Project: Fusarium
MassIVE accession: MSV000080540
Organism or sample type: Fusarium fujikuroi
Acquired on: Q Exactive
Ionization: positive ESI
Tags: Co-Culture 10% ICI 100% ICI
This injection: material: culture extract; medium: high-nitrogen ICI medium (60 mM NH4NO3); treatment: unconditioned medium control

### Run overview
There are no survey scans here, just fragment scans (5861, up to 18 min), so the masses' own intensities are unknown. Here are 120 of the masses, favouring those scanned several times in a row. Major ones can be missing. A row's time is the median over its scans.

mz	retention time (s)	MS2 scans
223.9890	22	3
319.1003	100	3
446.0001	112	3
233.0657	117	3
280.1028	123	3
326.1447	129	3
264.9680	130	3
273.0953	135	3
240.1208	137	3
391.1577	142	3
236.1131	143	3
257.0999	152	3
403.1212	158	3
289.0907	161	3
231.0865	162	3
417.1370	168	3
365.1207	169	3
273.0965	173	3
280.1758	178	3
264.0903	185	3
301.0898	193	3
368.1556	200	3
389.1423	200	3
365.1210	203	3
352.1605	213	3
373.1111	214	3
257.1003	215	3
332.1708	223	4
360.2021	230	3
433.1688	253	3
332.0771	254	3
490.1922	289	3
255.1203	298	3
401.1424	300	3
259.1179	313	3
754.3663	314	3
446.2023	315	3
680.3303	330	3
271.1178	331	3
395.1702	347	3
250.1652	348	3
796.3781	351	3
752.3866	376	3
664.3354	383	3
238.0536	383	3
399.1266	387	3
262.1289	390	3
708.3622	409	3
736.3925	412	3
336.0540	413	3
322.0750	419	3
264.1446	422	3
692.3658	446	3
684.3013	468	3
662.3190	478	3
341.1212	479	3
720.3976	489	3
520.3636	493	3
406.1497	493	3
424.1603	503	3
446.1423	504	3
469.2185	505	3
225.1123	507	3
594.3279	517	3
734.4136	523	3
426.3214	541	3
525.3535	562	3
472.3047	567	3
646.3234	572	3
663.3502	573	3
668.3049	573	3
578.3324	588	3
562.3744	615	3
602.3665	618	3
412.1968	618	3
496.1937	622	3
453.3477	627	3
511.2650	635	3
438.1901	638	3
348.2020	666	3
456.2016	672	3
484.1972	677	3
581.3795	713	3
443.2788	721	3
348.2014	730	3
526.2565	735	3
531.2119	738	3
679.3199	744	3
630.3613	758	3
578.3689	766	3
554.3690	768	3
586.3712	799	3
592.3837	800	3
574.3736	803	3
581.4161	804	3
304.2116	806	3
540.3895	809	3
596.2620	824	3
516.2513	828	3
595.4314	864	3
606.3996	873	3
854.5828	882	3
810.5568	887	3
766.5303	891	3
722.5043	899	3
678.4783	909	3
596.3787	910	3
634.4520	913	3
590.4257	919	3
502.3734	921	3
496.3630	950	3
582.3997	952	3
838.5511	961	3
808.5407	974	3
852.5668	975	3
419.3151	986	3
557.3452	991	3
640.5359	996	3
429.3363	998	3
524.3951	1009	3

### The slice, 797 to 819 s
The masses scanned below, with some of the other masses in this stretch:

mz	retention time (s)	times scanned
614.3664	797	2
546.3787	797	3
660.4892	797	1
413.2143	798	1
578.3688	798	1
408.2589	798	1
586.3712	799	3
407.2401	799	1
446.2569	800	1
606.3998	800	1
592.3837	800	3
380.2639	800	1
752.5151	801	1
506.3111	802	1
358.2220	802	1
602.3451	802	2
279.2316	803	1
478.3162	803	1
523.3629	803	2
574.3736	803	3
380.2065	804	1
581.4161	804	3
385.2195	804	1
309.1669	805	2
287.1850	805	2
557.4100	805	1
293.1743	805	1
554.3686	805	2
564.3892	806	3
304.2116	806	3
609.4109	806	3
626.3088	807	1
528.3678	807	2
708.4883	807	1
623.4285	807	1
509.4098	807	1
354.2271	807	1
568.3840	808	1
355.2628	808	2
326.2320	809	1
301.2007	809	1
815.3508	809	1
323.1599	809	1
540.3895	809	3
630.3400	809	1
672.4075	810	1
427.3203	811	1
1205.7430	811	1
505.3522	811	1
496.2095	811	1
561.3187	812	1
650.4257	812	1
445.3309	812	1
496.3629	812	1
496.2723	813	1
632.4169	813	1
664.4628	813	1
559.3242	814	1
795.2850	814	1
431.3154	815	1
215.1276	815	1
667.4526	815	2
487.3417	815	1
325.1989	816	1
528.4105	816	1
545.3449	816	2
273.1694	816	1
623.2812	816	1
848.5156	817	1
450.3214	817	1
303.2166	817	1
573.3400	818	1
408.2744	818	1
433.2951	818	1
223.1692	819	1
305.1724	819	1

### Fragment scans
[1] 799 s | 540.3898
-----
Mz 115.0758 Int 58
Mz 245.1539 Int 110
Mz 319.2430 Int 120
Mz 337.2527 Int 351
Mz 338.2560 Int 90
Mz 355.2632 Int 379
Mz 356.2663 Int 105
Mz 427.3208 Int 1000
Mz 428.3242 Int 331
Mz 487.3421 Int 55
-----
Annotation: Likely formula C30H50O7 ([M+NH4]+, ion C30H54NO7+).

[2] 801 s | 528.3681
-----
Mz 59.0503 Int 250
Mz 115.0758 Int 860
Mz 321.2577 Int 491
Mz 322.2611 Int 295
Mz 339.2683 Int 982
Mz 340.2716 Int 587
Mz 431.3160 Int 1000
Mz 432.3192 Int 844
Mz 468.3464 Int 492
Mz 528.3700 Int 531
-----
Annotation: Fragments with one fitting formula: 115.0758 C6H11O2+.

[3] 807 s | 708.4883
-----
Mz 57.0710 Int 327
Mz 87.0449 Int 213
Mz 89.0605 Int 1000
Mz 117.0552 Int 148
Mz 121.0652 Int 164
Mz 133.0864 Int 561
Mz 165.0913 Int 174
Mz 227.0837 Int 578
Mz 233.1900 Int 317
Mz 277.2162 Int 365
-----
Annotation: Tentatively Octoxynol-11, CC(C)(C)CC(C)(C)c1ccc(OCCOCCOCCOCCOCCOCCOCCOCCOCCOCCOCCO)cc1 or a related isomer (C36H66O12, [M+NH4]+). Confidence 0.50.
Structure candidates for C36H66O12 [M+NH4]+, most likely first: Octoxynol-11, CC(C)(C)CC(C)(C)c1ccc(OCCOCCOCCOCCOCCOCCOCCOCCOCCOCCOCCO)cc1: 0.11 | CCCCCCCCc1ccc(OCCOCCOCCOCCOCCOCCOCCOCCOCCOCCOCCO)cc1: 0.05 | other: 0.84
Peak assignments: 277.2162: C18H29O2+ | 233.1900: C16H25O+ | 165.0913: C10H13O2+ | 133.0864: C6H13O3+ | 121.0652: C8H9O+ | 117.0552: C5H9O3+ | 89.0605: C4H9O2+ | 87.0449: C4H7O2+ | 57.0710: C4H9+

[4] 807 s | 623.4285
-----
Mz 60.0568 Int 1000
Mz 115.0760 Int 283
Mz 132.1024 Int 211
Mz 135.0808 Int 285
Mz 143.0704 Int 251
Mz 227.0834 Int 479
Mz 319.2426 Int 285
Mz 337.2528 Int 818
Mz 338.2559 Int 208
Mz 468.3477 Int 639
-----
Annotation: Fragments with one fitting formula: 135.0808 C9H11O+, 132.1024 C6H14NO2+, 115.0760 C6H11O2+.

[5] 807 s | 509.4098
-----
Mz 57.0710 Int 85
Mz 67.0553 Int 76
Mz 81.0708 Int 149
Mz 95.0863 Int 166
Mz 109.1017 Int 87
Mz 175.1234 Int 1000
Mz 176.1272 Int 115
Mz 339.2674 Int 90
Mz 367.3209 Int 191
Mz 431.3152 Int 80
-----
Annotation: Best ion formula, uncertain: C33H53N2O2+. Confidence 0.68.
Peak assignments: 175.1234: C11H15N2+ | 109.1017: C8H13+ | 95.0863: C7H11+ | 81.0708: C6H9+ | 67.0553: C5H7+

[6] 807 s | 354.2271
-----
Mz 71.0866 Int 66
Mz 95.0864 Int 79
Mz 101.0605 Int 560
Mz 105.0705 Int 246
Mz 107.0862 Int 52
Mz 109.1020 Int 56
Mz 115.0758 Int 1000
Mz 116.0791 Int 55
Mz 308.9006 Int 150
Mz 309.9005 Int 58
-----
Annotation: Likely formula C19H28O5 ([M+NH4]+, ion C19H32NO5+). Confidence 0.86.
Peak assignments: 115.0758: C6H11O2+ | 109.1020: C8H13+ | 107.0862: C8H11+ | 105.0705: C8H9+ | 101.0605: C5H9O2+ | 95.0864: C7H11+ | 71.0866: C5H11+

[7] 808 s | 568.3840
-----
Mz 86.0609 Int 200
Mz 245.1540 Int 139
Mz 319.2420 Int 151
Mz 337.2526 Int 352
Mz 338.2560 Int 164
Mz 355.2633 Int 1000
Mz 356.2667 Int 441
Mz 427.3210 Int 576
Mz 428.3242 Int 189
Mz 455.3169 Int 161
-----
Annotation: Likely formula C31H50O8 ([M+NH4]+, ion C31H54NO8+).

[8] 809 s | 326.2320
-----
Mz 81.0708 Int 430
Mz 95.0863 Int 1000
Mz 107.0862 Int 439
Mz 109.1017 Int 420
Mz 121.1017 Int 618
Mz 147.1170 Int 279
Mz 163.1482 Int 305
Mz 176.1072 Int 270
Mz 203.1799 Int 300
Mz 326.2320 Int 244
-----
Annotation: Ion formula C18H32NO4+; adduct and structure open. Confidence 1.00.
Peak assignments: 326.2320: C18H32NO4+ precursor | 203.1799: C15H23+ | 176.1072: C11H14NO+ | 163.1482: C12H19+ | 147.1170: C11H15+ | 121.1017: C9H13+ | 109.1017: C8H13+ | 107.0862: C8H11+ | 95.0863: C7H11+ | 81.0708: C6H9+

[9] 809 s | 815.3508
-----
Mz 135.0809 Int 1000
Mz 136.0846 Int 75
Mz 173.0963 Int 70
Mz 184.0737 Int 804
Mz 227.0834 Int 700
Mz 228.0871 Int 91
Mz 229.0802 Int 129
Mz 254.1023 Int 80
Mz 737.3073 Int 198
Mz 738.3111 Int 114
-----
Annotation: Losses from the precursor: C6H6 to 737.3073. Fragments with one fitting formula: 135.0809 C9H11O+.

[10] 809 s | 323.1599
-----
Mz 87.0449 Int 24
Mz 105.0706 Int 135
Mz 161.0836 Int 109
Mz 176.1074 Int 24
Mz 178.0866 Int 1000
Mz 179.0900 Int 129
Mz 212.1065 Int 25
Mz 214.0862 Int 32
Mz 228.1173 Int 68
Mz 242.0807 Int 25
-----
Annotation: Likely formula C16H19NO5 ([M+NH4]+, ion C16H23N2O5+). Confidence 0.85.
Peak assignments: 178.0866: C10H12NO2+ | 161.0836: C10H11NO+• | 105.0706: C8H9+

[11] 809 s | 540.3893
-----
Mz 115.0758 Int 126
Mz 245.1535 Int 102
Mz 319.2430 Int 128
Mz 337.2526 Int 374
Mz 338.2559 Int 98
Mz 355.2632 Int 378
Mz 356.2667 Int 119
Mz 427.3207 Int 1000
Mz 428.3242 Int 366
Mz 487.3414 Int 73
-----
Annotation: Likely formula C30H50O7 ([M+NH4]+, ion C30H54NO7+).

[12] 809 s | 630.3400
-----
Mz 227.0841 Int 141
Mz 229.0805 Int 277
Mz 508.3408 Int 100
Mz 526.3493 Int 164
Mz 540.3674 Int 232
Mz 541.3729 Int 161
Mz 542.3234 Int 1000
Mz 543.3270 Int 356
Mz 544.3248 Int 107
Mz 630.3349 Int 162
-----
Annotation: Best ion formula, uncertain: C33H53KNO8+. Another ion of the same compound would help confirm this.

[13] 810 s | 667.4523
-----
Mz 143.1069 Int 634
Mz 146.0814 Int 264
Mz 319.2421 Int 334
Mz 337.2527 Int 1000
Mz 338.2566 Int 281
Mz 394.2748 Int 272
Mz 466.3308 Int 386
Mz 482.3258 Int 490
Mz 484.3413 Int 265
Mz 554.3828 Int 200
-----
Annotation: Fragments with one fitting formula: 146.0814 C6H12NO3+, 143.1069 C8H15O2+.

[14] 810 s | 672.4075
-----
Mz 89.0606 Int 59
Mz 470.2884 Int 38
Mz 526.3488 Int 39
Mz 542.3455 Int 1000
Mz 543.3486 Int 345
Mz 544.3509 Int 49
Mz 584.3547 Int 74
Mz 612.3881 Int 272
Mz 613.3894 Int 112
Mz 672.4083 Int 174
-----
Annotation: Losses from the precursor: C2H4O2 to 612.3881. Fragments with one fitting formula: 89.0606 C4H9O2+.

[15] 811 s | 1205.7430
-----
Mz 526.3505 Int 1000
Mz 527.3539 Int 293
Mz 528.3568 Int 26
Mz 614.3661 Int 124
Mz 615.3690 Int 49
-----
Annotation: Best ion formula, uncertain: C66H106N2NaO16+. Another ion of the same compound would help confirm this. Much of the strong signal is not assigned to this ion.

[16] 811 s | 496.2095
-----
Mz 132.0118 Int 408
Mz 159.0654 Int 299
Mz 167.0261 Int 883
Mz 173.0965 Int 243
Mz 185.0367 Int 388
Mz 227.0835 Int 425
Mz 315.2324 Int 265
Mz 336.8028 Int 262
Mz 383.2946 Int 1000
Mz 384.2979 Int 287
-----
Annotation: No annotation.

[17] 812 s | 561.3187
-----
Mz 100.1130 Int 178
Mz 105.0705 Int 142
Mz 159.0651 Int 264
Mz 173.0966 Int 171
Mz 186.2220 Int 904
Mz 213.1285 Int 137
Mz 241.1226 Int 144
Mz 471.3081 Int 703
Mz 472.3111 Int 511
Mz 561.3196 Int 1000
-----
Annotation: This mass peaks at the same time as that of scan 1, and together they fit one molecule, C30H50O7, as [M+NH4]+ there and [M+K]+ here. That would make the ion C30H50KO7+.

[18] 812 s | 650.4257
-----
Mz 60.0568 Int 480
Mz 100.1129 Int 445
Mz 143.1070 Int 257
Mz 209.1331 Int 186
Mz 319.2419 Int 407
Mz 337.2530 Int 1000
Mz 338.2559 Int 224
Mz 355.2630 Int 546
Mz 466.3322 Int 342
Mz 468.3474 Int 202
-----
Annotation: Tentative formulas, best first: C36H60NO9+, score 0.69. If C36H60NO9+: fragment formulas: 468.3474 C30H46NO3+, 355.2630 C24H35O2+, 337.2530 C24H33O+, 319.2419 C24H31+, 209.1331 C16H17+, 143.1070 C8H15O2+.

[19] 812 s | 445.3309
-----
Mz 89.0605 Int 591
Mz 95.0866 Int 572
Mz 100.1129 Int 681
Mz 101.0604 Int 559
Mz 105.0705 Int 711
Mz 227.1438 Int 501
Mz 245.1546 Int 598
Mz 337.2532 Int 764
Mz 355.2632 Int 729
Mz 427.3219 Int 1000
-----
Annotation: Best ion formula, uncertain: C28H45O4+. Confidence 0.89. Likely class: Steroids and steroid derivatives.
Structure candidates for C28H48O6 [M+H-2H2O]+, most likely first: CCC(O)COC(=O)CCC(C)C1CCC2C3C(O)CC4CC(O)CCC4(C)C3CC(O)C12C: 0.07 | CC(O)C(C)OC(=O)CCC(C)C1CCC2C3C(O)CC4CC(O)CCC4(C)C3CC(O)C12C: 0.07 | CCC(CO)OC(=O)CCC(C)C1CCC2C3C(O)CC4CC(O)CCC4(C)C3CC(O)C12C: 0.05 | other: 0.81
Peak assignments: 427.3219: C28H43O3+ (H2O lost) | 355.2632: C24H35O2+ (C4H10O2 lost) | 245.1546: C16H21O2+ | 227.1438: C16H19O+ | 105.0705: C8H9+ | 101.0604: C5H9O2+ | 95.0866: C7H11+

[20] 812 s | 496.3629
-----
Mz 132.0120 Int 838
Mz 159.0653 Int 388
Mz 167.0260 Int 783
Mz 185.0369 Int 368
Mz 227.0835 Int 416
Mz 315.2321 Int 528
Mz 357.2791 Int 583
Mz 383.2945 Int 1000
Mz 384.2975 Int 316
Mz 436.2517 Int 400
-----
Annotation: Best ion formula, uncertain: C28H50NO6+.

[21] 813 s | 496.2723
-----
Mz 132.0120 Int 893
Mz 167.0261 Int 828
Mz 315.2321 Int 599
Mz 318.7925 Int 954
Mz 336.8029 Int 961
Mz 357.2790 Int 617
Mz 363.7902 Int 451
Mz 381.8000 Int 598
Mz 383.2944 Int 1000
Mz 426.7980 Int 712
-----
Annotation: Unassigned.

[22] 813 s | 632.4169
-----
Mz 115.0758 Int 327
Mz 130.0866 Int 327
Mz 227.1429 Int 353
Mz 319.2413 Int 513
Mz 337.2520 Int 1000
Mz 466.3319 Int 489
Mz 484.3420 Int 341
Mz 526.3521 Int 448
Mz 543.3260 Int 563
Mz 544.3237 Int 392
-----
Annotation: Fragments with one fitting formula: 130.0866 C6H12NO2+, 115.0758 C6H11O2+.

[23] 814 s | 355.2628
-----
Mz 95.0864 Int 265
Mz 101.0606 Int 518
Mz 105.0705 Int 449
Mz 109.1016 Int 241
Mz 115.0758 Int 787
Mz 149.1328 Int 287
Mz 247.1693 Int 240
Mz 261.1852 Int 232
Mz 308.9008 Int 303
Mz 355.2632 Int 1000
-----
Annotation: Likely formula C24H38O4 ([M+H-2H2O]+, ion C24H35O2+). Confidence 0.77.
Peak assignments: 355.2632: C24H35O2+ precursor | 261.1852: C17H25O2+ (C7H10 lost) | 247.1693: C16H23O2+ | 149.1328: C11H17+ | 115.0758: C6H11O2+ | 109.1016: C8H13+ | 105.0705: C8H9+ | 101.0606: C5H9O2+ | 95.0864: C7H11+

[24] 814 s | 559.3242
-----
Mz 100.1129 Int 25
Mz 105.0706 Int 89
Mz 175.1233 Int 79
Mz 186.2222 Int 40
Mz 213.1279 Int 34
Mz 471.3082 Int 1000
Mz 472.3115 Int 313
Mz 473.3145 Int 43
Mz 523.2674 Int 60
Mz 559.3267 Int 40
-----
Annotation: Best ion formula, uncertain: C30H48NaO8+. Another ion of the same compound would help confirm this. Confidence 0.63.
Peak assignments: 559.3267: C30H48NaO8+ precursor | 471.3082: C27H44NaO5+ (C3H4O3 lost) | 105.0706: C8H9+

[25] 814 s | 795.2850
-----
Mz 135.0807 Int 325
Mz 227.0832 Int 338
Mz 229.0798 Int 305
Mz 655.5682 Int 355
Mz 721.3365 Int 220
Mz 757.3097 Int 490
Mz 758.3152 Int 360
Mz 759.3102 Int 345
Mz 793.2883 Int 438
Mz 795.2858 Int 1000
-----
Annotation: Losses from the precursor: HCl to 759.3102. Fragments with one fitting formula: 135.0807 C9H11O+.

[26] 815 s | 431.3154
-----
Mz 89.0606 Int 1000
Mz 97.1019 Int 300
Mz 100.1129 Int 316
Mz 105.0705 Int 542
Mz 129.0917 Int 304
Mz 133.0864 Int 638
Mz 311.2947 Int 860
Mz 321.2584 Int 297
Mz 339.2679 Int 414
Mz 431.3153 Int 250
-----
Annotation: Best ion formula, uncertain: C27H43O4+. Confidence 0.79.
Peak assignments: 431.3153: C27H43O4+ precursor | 339.2679: C24H35O+ (C3H8O3 lost) | 321.2584: C24H33+ | 311.2947: C20H39O2+ | 129.0917: C7H13O2+ | 105.0705: C8H9+ | 97.1019: C7H13+

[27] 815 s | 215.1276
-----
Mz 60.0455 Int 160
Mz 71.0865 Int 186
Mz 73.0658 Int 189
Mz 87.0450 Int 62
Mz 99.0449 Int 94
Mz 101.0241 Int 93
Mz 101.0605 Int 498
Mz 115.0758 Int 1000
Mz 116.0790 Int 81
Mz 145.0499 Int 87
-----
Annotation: Best ion formula, uncertain: C11H19O4+. Confidence 0.53.
Peak assignments: 145.0499: C6H9O4+ (C5H10 lost) | 115.0758: C6H11O2+ | 101.0605: C5H9O2+ | 101.0241: C4H5O3+ | 99.0449: C5H7O2+ | 87.0450: C4H7O2+ | 73.0658: C4H9O+ | 71.0865: C5H11+

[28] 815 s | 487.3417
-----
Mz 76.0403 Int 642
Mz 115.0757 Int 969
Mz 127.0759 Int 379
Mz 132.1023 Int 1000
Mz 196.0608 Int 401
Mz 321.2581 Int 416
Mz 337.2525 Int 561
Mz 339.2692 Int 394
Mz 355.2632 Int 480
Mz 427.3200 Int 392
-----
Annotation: Ion formula C30H47O5+; adduct and structure open. Confidence 0.99. Likely class: Steroids and steroid derivatives.
Peak assignments: 427.3200: C28H43O3+ (C2H4O2 lost) | 355.2632: C24H35O2+ | 339.2692: C24H35O+ | 337.2525: C24H33O+ | 321.2581: C24H33+ | 127.0759: C7H11O2+ | 115.0757: C6H11O2+

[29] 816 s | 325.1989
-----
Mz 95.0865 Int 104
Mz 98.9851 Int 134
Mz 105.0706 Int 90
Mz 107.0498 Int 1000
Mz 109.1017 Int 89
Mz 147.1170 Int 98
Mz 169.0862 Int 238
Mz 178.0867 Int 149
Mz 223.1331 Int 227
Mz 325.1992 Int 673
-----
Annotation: Likely formula C16H30O5 ([M+Na]+, ion C16H30NaO5+). Another ion of the same compound would help confirm this. Confidence 0.70.
Peak assignments: 325.1992: C16H30NaO5+ precursor | 223.1331: C13H19O3+ | 169.0862: C9H13O3+ | 147.1170: C11H15+ | 109.1017: C8H13+ | 107.0498: C7H7O+ | 105.0706: C8H9+ | 95.0865: C7H11+

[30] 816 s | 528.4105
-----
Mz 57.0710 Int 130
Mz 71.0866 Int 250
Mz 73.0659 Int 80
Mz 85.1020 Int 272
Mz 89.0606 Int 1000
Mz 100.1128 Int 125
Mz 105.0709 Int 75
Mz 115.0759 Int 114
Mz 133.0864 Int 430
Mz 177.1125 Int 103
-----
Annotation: Tentatively CCCCCCCCCCOCCOCCOCCOCCOCCOCCOCCOCCO or a related isomer (C26H54O9, [M+NH4]+). Confidence 0.67. Likely class: Organooxygen compounds.
Peak assignments: 177.1125: C8H17O4+ | 133.0864: C6H13O3+ | 115.0759: C6H11O2+ | 105.0709: C8H9+ | 89.0606: C4H9O2+ | 85.1020: C6H13+ | 73.0659: C4H9O+ | 71.0866: C5H11+ | 57.0710: C4H9+

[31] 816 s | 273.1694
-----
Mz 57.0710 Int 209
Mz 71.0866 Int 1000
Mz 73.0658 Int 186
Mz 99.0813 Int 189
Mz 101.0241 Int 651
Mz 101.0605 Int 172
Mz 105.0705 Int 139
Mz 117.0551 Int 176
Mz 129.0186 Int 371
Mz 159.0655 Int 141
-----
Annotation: Best ion formula, uncertain: C14H25O5+. Confidence 0.88.
Peak assignments: 159.0655: C7H11O4+ | 129.0186: C5H5O4+ | 117.0551: C5H9O3+ | 105.0705: C8H9+ | 101.0605: C5H9O2+ | 101.0241: C4H5O3+ | 99.0813: C6H11O+ | 73.0658: C4H9O+ | 71.0866: C5H11+

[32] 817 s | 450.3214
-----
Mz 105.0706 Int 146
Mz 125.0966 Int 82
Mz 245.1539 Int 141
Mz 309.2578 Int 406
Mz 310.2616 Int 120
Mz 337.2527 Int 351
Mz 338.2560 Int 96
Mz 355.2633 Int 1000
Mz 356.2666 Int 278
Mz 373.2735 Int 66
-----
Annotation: [M+NH4]+ of C26H40O5; best candidate, uncertain: CC(=O)OC1CCC2(C)C(CCC3C2CC(=O)C2(C)C(C(C)CCC(=O)O)CCC32)C1. Confidence 0.54. Likely class: Steroids and steroid derivatives.
Structure candidates for C26H40O5 [M+NH4]+, most likely first: CC(=O)OC1CCC2(C)C(CCC3C2CC(=O)C2(C)C(C(C)CCC(=O)O)CCC32)C1: 0.54 | CC(=O)OC1CCC2(C)C(CC(=O)C3C2CCC2(C)C(C(C)CCC(=O)O)CCC32)C1: 0.03 | other: 0.43
Peak assignments: 373.2735: C24H37O3+ (C2H7NO2 lost) | 355.2633: C24H35O2+ | 337.2527: C24H33O+ | 309.2578: C23H33+ | 245.1539: C16H21O2+ | 125.0966: C8H13O+ | 105.0706: C8H9+

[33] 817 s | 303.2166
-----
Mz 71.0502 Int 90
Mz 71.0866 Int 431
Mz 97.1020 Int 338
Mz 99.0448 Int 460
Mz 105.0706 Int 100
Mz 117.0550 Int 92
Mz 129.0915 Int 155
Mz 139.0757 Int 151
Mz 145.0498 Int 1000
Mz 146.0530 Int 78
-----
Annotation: Elutes with scan 29, and the two masses fit one molecule, C16H30O5, as [M+Na]+ there and [M+H]+ here. That would make the ion C16H31O5+.
Peak assignments: 145.0498: C6H9O4+ | 139.0757: C8H11O2+ | 129.0915: C7H13O2+ | 117.0550: C5H9O3+ | 105.0706: C8H9+ | 99.0448: C5H7O2+ | 97.1020: C7H13+ | 71.0866: C5H11+ | 71.0502: C4H7O+

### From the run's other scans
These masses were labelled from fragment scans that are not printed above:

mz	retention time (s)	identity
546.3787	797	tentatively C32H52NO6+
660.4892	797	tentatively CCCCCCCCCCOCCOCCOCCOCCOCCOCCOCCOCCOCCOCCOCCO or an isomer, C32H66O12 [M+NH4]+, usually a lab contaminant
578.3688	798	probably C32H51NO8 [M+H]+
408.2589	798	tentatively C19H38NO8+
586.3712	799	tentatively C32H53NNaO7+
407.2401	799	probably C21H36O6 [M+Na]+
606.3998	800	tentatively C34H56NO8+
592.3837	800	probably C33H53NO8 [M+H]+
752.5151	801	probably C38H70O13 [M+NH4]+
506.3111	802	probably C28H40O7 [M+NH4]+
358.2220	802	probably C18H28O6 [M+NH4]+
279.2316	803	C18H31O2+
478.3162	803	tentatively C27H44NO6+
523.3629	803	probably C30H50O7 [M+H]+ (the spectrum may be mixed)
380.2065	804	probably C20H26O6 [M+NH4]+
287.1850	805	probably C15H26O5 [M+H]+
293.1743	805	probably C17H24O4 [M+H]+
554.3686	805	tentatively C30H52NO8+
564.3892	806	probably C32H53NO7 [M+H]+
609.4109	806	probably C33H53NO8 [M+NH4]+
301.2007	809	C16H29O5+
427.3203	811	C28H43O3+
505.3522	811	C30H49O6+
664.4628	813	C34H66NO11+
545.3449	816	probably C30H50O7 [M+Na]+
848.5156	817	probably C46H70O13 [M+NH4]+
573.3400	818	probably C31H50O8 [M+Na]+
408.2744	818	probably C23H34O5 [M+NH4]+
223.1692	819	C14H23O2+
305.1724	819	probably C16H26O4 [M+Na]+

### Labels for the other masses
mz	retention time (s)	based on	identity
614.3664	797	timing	probably [M+Na]+ of the molecule that gives 592.3837 (C33H53NO8)
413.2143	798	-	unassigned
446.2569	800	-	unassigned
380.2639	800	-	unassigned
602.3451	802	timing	probably [M+K]+ of the molecule that gives 564.3892 (C32H53NO7)
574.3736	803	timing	probably [M+H-H2O]+ of the molecule that gives 592.3837 (C33H53NO8)
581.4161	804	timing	probably [M+NH4]+ of the molecule that gives 564.3892 (C32H53NO7)
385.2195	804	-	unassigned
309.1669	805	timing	probably [M+Na]+ of the molecule that gives 287.1850 (C15H26O5)
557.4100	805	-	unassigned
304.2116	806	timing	probably [M+NH4]+ of the molecule that gives 287.1850 (C15H26O5)
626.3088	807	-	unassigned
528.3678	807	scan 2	unassigned
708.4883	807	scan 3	tentatively Octoxynol-11 or an isomer, C36H66O12 [M+NH4]+, usually a lab contaminant
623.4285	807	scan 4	unassigned
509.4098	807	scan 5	tentatively C33H53N2O2+
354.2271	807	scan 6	probably C19H28O5 [M+NH4]+
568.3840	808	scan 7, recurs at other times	probably C31H50O8 [M+NH4]+ (perhaps background, or a peak's tail)
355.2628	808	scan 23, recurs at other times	probably C24H38O4 [M+H-2H2O]+ (perhaps background, or a peak's tail)
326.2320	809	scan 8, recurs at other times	C18H32NO4+ (perhaps background, or a peak's tail)
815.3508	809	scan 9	unassigned
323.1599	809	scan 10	probably C16H19NO5 [M+NH4]+
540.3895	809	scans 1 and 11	probably C30H50O7 [M+NH4]+
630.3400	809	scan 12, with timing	probably [M+K]+ of the molecule that gives 609.4109 (C33H53NO8)
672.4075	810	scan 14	unassigned
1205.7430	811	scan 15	tentatively C66H106N2NaO16+ (the spectrum may be mixed)
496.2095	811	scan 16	unassigned
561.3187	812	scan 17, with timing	probably [M+K]+ of the molecule that gives 540.3895 (C30H50O7)
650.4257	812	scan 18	unassigned
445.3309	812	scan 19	tentatively C28H45O4+
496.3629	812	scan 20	tentatively C28H50NO6+
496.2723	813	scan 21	unassigned
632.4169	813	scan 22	unassigned
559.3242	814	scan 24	tentatively C30H48NaO8+
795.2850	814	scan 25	unassigned
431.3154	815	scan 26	tentatively C27H43O4+
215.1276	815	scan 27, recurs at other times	tentatively C11H19O4+ (perhaps background, or a peak's tail)
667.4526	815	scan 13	unassigned
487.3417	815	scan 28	C30H47O5+
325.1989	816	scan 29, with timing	probably [M+Na]+ of the molecule that gives 303.2166 (C16H30O5)
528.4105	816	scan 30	tentatively CCCCCCCCCCOCCOCCOCCOCCOCCOCCOCCOCCO or an isomer, C26H54O9 [M+NH4]+, usually a lab contaminant
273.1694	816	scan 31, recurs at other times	tentatively C14H25O5+ (perhaps background, or a peak's tail)
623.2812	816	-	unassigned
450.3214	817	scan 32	tentatively CC(=O)OC1CCC2(C)C(CCC3C2CC(=O)C2(C)C(C(C)CCC(=O)O)CCC32)C1, C26H40O5 [M+NH4]+
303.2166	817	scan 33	probably C16H30O5 [M+H]+
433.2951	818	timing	probably [M+H]+ of the molecule that gives 450.3214 (C26H40O5)

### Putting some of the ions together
- At 800 s, 3 masses probably come from one molecule, C33H53NO8: 592.3837 [M+H]+, 614.3664 [M+Na]+ and 574.3736 [M+H-H2O]+.
- At 805 s, 3 masses probably come from one molecule, C15H26O5: 287.1850 [M+H]+, 309.1669 [M+Na]+ and 304.2116 [M+NH4]+.
- At 806 s, 3 masses probably come from one molecule, C32H53NO7: 564.3892 [M+H]+, 581.4161 [M+NH4]+ and 602.3451 [M+K]+.
- At 806 s, 2 masses probably come from one molecule, C33H53NO8: 609.4109 [M+NH4]+ and 630.3400 [M+K]+.
- At 809 s, 2 masses probably come from one molecule, C30H50O7: 540.3895 [M+NH4]+ and 561.3187 [M+K]+.
- At 817 s, 2 masses probably come from one molecule, tentatively CC(=O)OC1CCC2(C)C(CCC3C2CC(=O)C2(C)C(C(C)CCC(=O)O)CCC32)C1 (C26H40O5): 450.3214 [M+NH4]+ and 433.2951 [M+H]+.
- At 817 s, 2 masses probably come from one molecule, C16H30O5: 303.2166 [M+H]+ and 325.1989 [M+Na]+.